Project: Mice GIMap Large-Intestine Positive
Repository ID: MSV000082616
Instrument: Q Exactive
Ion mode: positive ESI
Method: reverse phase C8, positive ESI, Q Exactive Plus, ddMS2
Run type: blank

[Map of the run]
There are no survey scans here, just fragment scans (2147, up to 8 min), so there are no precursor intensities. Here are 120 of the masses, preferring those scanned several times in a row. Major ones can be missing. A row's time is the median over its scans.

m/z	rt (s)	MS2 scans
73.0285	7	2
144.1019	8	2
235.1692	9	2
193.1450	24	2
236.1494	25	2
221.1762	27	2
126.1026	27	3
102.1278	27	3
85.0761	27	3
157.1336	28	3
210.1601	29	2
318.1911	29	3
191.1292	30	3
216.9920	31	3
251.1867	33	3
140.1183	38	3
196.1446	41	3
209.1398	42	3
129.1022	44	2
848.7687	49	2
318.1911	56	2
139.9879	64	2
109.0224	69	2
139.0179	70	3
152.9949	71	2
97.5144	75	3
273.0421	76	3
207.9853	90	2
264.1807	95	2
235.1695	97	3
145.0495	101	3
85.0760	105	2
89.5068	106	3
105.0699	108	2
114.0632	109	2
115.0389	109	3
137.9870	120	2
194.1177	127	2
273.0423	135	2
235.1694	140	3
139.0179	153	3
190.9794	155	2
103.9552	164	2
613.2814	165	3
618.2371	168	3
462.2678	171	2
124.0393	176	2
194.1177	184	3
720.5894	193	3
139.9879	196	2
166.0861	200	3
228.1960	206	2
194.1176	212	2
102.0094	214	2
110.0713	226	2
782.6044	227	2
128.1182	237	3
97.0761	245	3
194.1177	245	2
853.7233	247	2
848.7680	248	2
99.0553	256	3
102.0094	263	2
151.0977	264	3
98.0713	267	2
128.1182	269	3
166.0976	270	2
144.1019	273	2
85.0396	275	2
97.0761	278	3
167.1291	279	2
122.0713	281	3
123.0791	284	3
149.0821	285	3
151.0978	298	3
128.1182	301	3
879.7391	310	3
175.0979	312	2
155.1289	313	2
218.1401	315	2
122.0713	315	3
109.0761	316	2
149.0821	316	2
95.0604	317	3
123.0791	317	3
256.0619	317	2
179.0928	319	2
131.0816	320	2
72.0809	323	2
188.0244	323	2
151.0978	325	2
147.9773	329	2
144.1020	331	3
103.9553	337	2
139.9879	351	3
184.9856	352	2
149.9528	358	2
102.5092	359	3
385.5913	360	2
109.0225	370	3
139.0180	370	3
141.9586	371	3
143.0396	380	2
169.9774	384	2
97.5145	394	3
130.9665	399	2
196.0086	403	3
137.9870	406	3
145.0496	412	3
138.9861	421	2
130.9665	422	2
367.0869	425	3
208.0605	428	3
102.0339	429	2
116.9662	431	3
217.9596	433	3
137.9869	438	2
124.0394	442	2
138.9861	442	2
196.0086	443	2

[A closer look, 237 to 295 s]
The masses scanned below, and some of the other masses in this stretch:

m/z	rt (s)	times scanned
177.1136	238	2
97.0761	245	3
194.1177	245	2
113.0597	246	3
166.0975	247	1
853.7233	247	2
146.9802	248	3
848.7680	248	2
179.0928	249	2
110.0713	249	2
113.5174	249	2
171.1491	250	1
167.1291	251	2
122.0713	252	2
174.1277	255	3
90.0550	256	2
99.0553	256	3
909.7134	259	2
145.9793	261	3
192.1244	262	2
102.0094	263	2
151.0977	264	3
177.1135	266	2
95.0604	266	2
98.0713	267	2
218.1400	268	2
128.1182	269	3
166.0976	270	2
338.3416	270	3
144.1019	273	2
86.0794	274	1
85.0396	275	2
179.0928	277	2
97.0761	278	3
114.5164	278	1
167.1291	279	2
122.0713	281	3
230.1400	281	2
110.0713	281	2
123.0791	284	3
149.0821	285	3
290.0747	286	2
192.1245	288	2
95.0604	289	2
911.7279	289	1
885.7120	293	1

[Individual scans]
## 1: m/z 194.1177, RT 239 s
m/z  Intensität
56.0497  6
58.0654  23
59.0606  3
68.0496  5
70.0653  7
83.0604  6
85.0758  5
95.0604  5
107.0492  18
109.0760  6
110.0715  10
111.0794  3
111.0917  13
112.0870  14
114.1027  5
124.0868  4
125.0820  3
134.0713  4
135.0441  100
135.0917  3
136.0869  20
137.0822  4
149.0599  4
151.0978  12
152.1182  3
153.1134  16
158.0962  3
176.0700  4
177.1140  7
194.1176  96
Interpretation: C11H16NO2+; most likely C11H15NO2 as [M+H]+. No structure assigned. (p = 0.89).
Peak formulas, by exact mass: m/z 56.0497 C3H6N+; m/z 58.0654 C3H8N+; m/z 68.0496 C4H6N+; m/z 70.0653 C4H8N+; m/z 107.0492 C7H7O+; m/z 135.0441 C8H7O2+; m/z 194.1176 precursor

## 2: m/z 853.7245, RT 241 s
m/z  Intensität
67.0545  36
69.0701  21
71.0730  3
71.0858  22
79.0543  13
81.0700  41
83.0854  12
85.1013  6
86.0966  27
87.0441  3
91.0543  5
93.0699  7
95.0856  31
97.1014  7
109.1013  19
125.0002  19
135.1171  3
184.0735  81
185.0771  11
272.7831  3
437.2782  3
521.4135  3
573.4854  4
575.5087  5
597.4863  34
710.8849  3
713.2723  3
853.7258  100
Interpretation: Fragments with one fitting formula: 109.1013 C8H13+, 97.1014 C7H13+, 95.0856 C7H11+, 93.0699 C7H9+, 91.0543 C7H7+, 86.0966 C5H12N+, 85.1013 C6H13+, 83.0854 C6H11+, 81.0700 C6H9+, 79.0543 C6H7+, 71.0858 C5H11+, 69.0701 C5H9+, 67.0545 C5H7+.

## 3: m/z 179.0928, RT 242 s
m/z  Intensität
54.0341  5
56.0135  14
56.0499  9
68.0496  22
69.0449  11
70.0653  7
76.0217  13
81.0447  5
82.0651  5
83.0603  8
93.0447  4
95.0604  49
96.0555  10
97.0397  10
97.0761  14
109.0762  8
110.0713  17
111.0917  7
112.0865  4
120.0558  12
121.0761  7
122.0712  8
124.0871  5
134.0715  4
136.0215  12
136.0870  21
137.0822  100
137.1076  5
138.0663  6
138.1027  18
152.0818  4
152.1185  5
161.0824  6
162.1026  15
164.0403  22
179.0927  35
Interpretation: C8H11N4O+; most likely C8H10N4O as [M+H]+. No structure assigned. (p = 0.80).
Peak formulas, by exact mass: m/z 54.0341 C3H4N+; m/z 56.0135 C2H2NO+; m/z 56.0499 C3H6N+; m/z 68.0496 C4H6N+; m/z 69.0449 C3H5N2+; m/z 70.0653 C4H8N+; m/z 81.0447 C4H5N2+; m/z 82.0651 C5H8N+; m/z 83.0603 C4H7N2+; m/z 93.0447 C5H5N2+; m/z 95.0604 C5H7N2+; m/z 96.0555 C4H6N3+; m/z 97.0397 C4H5N2O+; m/z 97.0761 C5H9N2+; m/z 109.0762 C6H9N2+; m/z 110.0713 C5H8N3+; m/z 111.0917 C6H11N2+; m/z 112.0865 C5H10N3+; m/z 120.0558 C6H6N3+; m/z 121.0761 C7H9N2+; m/z 122.0712 C6H8N3+; m/z 124.0871 C6H10N3+; m/z 134.0715 C7H8N3+; m/z 136.0870 C7H10N3+; m/z 137.0822 C6H9N4+; m/z 138.0663 C6H8N3O+; m/z 161.0824 C8H9N4+; m/z 179.0927 precursor

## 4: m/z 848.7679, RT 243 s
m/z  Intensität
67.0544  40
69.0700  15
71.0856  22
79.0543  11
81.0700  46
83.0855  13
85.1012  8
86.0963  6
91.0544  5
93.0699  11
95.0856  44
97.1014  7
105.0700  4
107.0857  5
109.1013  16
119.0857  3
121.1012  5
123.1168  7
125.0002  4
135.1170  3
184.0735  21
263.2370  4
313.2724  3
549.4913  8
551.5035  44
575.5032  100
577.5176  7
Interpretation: [M+NH4]+ of TG 50:2, C53H98O6 (rule-based lipid annotation).
Peak formulas, by exact mass: m/z 67.0544 C5H7+; m/z 69.0700 C5H9+; m/z 71.0856 C5H11+; m/z 79.0543 C6H7+; m/z 81.0700 C6H9+; m/z 83.0855 C6H11+; m/z 85.1012 C6H13+; m/z 91.0544 C7H7+; m/z 93.0699 C7H9+; m/z 95.0856 C7H11+; m/z 97.1014 C7H13+; m/z 107.0857 C8H11+; m/z 109.1013 C8H13+; m/z 121.1012 C9H13+; m/z 123.1168 C9H15+; m/z 263.2370 C18H31O+; m/z 551.5035 C35H67O4+; m/z 575.5032 C37H67O4+; m/z 577.5176 C37H69O4+

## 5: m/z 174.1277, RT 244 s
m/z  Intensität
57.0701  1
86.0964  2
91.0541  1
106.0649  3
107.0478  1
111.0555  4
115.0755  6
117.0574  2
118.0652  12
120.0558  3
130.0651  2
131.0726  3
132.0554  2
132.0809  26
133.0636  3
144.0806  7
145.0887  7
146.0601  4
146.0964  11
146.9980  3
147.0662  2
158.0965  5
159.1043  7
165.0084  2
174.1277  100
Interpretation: Likely 2,2,4-Trimethyl-1,2-dihydroquinoline, CC1=CC(C)(C)Nc2ccccc21 or a close isomer (C12H15N, [M+H]+). (p = 0.70). Likely class: Quinolines and derivatives.
Peak formulas, by exact mass: m/z 57.0701 C4H9+; m/z 86.0964 C5H12N+; m/z 106.0649 C7H8N+; m/z 118.0652 C8H8N+; m/z 130.0651 C9H8N+; m/z 132.0809 C9H10N+; m/z 144.0806 C10H10N+; m/z 145.0887 C10H11N+•; m/z 146.0964 C10H12N+; m/z 158.0965 C11H12N+; m/z 159.1043 C11H13N+•; m/z 174.1277 precursor
Possible structures for C12H15N [M+H]+ (probability): 42% 2,2,4-Trimethyl-1,2-dihydroquinoline, CC1=CC(C)(C)Nc2ccccc21; 58% not listed

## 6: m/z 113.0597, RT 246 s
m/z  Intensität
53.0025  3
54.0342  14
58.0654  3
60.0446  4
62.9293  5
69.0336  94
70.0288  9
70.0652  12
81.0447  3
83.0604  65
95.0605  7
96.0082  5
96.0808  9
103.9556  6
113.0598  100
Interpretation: Fragments with one fitting formula: 83.0604 C4H7N2+, 70.0288 C3H4NO+, 69.0336 C4H5O+, 54.0342 C3H4N+.

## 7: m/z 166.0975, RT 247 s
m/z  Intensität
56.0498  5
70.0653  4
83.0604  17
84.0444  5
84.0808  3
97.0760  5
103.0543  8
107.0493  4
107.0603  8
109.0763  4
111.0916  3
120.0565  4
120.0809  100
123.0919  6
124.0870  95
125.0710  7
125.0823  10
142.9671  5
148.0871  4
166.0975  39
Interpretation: C8H12N3O+; most likely C8H11N3O as [M+H]+. No structure assigned. (p = 0.85).
Peak formulas, by exact mass: m/z 56.0498 C3H6N+; m/z 70.0653 C4H8N+; m/z 83.0604 C4H7N2+; m/z 84.0444 C4H6NO+; m/z 97.0760 C5H9N2+; m/z 107.0493 C7H7O+; m/z 107.0603 C6H7N2+; m/z 109.0763 C6H9N2+; m/z 123.0919 C7H11N2+; m/z 124.0870 C6H10N3+; m/z 125.0710 C6H9N2O+; m/z 148.0871 C8H10N3+; m/z 166.0975 precursor
Possible structures for C8H11N3O [M+H]+ (probability): 10% N-(4,6-dimethylpyrimidin-2-yl)acetamide, CC(=O)Nc1nc(C)cc(C)n1; 90% not listed

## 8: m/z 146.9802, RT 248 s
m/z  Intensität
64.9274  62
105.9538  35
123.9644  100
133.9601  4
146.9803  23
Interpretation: Likely inorganic or metal-containing ion. (p = 0.80)

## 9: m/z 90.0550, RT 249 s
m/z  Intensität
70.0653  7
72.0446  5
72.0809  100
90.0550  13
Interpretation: Ion formula C3H8NO2+; adduct and structure open. Some main peaks are unassigned, so the spectrum may be mixed.

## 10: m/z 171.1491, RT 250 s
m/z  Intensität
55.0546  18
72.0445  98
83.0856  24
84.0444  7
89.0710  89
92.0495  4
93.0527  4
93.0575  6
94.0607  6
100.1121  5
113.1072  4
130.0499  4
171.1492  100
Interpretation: C9H19N2O+; most likely C9H18N2O as [M+H]+. No structure assigned. (p = 0.89).
Peak formulas, by exact mass: m/z 55.0546 C4H7+; m/z 72.0445 C3H6NO+; m/z 83.0856 C6H11+; m/z 84.0444 C4H6NO+; m/z 89.0710 C3H9N2O+; m/z 100.1121 C6H14N+; m/z 171.1492 precursor
Possible structures for C9H18N2O [M+H]+ (probability): 28% 3-Cyclohexyl-1,1-dimethylurea, CN(C)C(=O)NC1CCCCC1; 72% not listed

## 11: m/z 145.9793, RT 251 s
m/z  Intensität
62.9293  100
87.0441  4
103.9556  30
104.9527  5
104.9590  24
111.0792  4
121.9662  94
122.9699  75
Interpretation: Likely inorganic or metal-containing ion. (p = 0.80)

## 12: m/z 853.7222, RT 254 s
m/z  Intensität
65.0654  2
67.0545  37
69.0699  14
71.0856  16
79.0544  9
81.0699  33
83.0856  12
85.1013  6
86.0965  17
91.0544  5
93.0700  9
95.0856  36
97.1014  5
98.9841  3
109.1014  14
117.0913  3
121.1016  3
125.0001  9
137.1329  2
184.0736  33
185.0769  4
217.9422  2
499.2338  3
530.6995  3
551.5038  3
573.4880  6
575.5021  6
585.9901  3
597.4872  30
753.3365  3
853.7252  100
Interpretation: Elutes with scan 4, and together they fit one molecule, C53H98O6, as [M+NH4]+ there and [M+Na]+ here. Going by this scan only: Fragments with one fitting formula: 137.1329 C10H17+, 121.1016 C9H13+, 117.0913 C6H13O2+, 109.1014 C8H13+, 97.1014 C7H13+, 95.0856 C7H11+, 93.0700 C7H9+, 91.0544 C7H7+, 86.0965 C5H12N+, 85.1013 C6H13+, 83.0856 C6H11+, 81.0699 C6H9+, 79.0544 C6H7+, 71.0856 C5H11+, 69.0699 C5H9+, 67.0545 C5H7+.

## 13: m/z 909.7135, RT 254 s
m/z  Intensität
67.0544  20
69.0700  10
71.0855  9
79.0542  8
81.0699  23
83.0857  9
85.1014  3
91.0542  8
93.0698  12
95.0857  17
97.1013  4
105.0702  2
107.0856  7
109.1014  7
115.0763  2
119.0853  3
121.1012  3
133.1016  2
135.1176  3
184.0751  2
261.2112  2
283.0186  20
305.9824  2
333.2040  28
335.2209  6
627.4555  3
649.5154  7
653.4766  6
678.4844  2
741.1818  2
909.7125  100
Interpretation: Ion formula probably C55H98NaO8+.
Peak formulas, by exact mass: m/z 67.0544 C5H7+; m/z 69.0700 C5H9+; m/z 71.0855 C5H11+; m/z 79.0542 C6H7+; m/z 81.0699 C6H9+; m/z 83.0857 C6H11+; m/z 85.1014 C6H13+; m/z 91.0542 C7H7+; m/z 93.0698 C7H9+; m/z 95.0857 C7H11+; m/z 97.1013 C7H13+; m/z 105.0702 C8H9+; m/z 107.0856 C8H11+; m/z 109.1014 C8H13+; m/z 115.0763 C6H11O2+; m/z 119.0853 C9H11+; m/z 121.1012 C9H13+; m/z 133.1016 C10H13+; m/z 135.1176 C10H15+; m/z 333.2040 C18H30NaO4+; m/z 335.2209 C20H31O4+; m/z 649.5154 C41H70NaO4+; m/z 653.4766 C39H66NaO6+; m/z 909.7125 precursor

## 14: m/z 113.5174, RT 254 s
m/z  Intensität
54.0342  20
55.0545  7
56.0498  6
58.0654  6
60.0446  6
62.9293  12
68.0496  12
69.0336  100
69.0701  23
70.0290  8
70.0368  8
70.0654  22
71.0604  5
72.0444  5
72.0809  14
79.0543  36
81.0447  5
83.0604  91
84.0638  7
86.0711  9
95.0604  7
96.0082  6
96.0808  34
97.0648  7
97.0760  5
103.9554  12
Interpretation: No annotation.

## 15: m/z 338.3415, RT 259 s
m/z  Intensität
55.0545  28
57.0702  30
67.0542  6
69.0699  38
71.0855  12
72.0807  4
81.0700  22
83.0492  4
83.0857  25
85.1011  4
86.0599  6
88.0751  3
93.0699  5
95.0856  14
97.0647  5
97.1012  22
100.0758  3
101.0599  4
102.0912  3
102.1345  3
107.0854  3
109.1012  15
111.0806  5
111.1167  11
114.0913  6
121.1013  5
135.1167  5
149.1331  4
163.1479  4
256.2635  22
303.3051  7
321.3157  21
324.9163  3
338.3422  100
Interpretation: Ion formula C22H44NO+; adduct and structure open. (p = 1.00).
Peak formulas, by exact mass: m/z 55.0545 C4H7+; m/z 57.0702 C4H9+; m/z 67.0542 C5H7+; m/z 69.0699 C5H9+; m/z 71.0855 C5H11+; m/z 72.0807 C4H10N+; m/z 81.0700 C6H9+; m/z 83.0492 C5H7O+; m/z 83.0857 C6H11+; m/z 85.1011 C6H13+; m/z 86.0599 C4H8NO+; m/z 88.0751 C4H10NO+; m/z 93.0699 C7H9+; m/z 95.0856 C7H11+; m/z 97.0647 C6H9O+; m/z 97.1012 C7H13+; m/z 100.0758 C5H10NO+; m/z 102.0912 C5H12NO+; m/z 107.0854 C8H11+; m/z 109.1012 C8H13+; m/z 111.0806 C7H11O+; m/z 111.1167 C8H15+; m/z 114.0913 C6H12NO+; m/z 121.1013 C9H13+; m/z 135.1167 C10H15+; m/z 149.1331 C11H17+; m/z 163.1479 C12H19+; m/z 256.2635 C16H34NO+; m/z 303.3051 C22H39+; m/z 321.3157 C22H41O+; m/z 338.3422 precursor

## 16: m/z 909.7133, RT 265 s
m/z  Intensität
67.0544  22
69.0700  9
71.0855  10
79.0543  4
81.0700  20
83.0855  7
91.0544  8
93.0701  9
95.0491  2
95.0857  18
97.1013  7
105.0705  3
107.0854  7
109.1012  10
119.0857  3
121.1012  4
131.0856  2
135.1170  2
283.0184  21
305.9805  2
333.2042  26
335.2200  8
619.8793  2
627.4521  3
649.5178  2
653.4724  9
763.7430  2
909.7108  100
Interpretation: Ion formula probably C55H98NaO8+.
Peak formulas, by exact mass: m/z 67.0544 C5H7+; m/z 69.0700 C5H9+; m/z 71.0855 C5H11+; m/z 79.0543 C6H7+; m/z 81.0700 C6H9+; m/z 83.0855 C6H11+; m/z 91.0544 C7H7+; m/z 93.0701 C7H9+; m/z 95.0491 C6H7O+; m/z 95.0857 C7H11+; m/z 97.1013 C7H13+; m/z 105.0705 C8H9+; m/z 107.0854 C8H11+; m/z 109.1012 C8H13+; m/z 119.0857 C9H11+; m/z 121.1012 C9H13+; m/z 131.0856 C10H11+; m/z 135.1170 C10H15+; m/z 333.2042 C18H30NaO4+; m/z 335.2200 C18H32NaO4+; m/z 649.5178 C41H70NaO4+; m/z 909.7108 precursor

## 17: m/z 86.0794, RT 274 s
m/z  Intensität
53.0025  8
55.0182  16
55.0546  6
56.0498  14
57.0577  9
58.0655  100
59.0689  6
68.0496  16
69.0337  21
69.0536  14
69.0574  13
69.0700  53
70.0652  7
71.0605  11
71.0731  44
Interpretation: C4H9N2+; most likely C4H8N2 as [M+H]+. No structure assigned. The selected precursor is its M+1 isotope peak. (p = 0.80)

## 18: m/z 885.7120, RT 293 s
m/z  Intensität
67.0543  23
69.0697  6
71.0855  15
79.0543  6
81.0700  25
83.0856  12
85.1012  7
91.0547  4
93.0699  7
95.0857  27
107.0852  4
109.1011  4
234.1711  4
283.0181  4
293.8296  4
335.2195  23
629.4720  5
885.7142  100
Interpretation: Fragments with one fitting formula: 109.1011 C8H13+, 107.0852 C8H11+, 95.0857 C7H11+, 93.0699 C7H9+, 91.0547 C7H7+, 85.1012 C6H13+, 83.0856 C6H11+, 81.0700 C6H9+, 79.0543 C6H7+, 71.0855 C5H11+, 69.0697 C5H9+, 67.0543 C5H7+.

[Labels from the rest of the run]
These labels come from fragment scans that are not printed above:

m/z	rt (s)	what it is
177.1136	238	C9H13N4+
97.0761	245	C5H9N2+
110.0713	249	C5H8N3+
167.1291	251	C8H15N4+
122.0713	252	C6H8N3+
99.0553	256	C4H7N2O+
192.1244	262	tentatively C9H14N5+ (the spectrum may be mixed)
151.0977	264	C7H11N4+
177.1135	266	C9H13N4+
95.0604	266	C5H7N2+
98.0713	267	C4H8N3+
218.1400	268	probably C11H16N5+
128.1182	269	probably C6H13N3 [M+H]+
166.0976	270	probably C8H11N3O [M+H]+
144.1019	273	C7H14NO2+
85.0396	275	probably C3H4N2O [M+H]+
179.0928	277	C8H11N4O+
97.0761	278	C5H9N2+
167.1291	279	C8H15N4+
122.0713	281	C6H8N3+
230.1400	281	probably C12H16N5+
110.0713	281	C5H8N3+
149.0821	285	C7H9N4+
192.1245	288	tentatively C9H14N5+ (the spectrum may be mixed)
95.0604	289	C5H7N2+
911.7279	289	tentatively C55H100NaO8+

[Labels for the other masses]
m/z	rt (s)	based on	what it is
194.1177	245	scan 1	probably C11H15NO2 [M+H]+
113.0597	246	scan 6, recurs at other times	unknown (perhaps background, or a peak's tail)
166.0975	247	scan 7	probably C8H11N3O [M+H]+
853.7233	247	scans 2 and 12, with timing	probably [M+Na]+ of the molecule that gives 848.7680 (TG 50:2)
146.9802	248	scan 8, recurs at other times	probably an inorganic or metal-containing ion (perhaps background, or a peak's tail)
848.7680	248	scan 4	TG 50:2, C53H98O6 [M+NH4]+
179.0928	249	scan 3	probably C8H10N4O [M+H]+
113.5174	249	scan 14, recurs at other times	unknown (perhaps background, or a peak's tail)
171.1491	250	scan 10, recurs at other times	probably C9H18N2O [M+H]+ (perhaps background, or a peak's tail)
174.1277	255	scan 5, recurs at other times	likely 2,2,4-Trimethyl-1,2-dihydroquinoline or an isomer, C12H15N [M+H]+, usually a lab contaminant (perhaps background, or a peak's tail)
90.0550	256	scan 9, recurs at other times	probably C3H8NO2+ (the spectrum may be mixed) (perhaps background, or a peak's tail)
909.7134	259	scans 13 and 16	tentatively C55H98NaO8+
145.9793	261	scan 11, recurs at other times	probably an inorganic or metal-containing ion (perhaps background, or a peak's tail)
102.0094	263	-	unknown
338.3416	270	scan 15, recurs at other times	C22H44NO+ (perhaps background, or a peak's tail)
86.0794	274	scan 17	perhaps an isotope peak of C4H9N2+
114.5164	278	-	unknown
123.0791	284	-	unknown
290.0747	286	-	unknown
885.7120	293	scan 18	unknown

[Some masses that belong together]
- At 248 s, 2 masses probably come from one molecule, TG 50:2 (C53H98O6): 848.7680 [M+NH4]+ and 853.7233 [M+Na]+.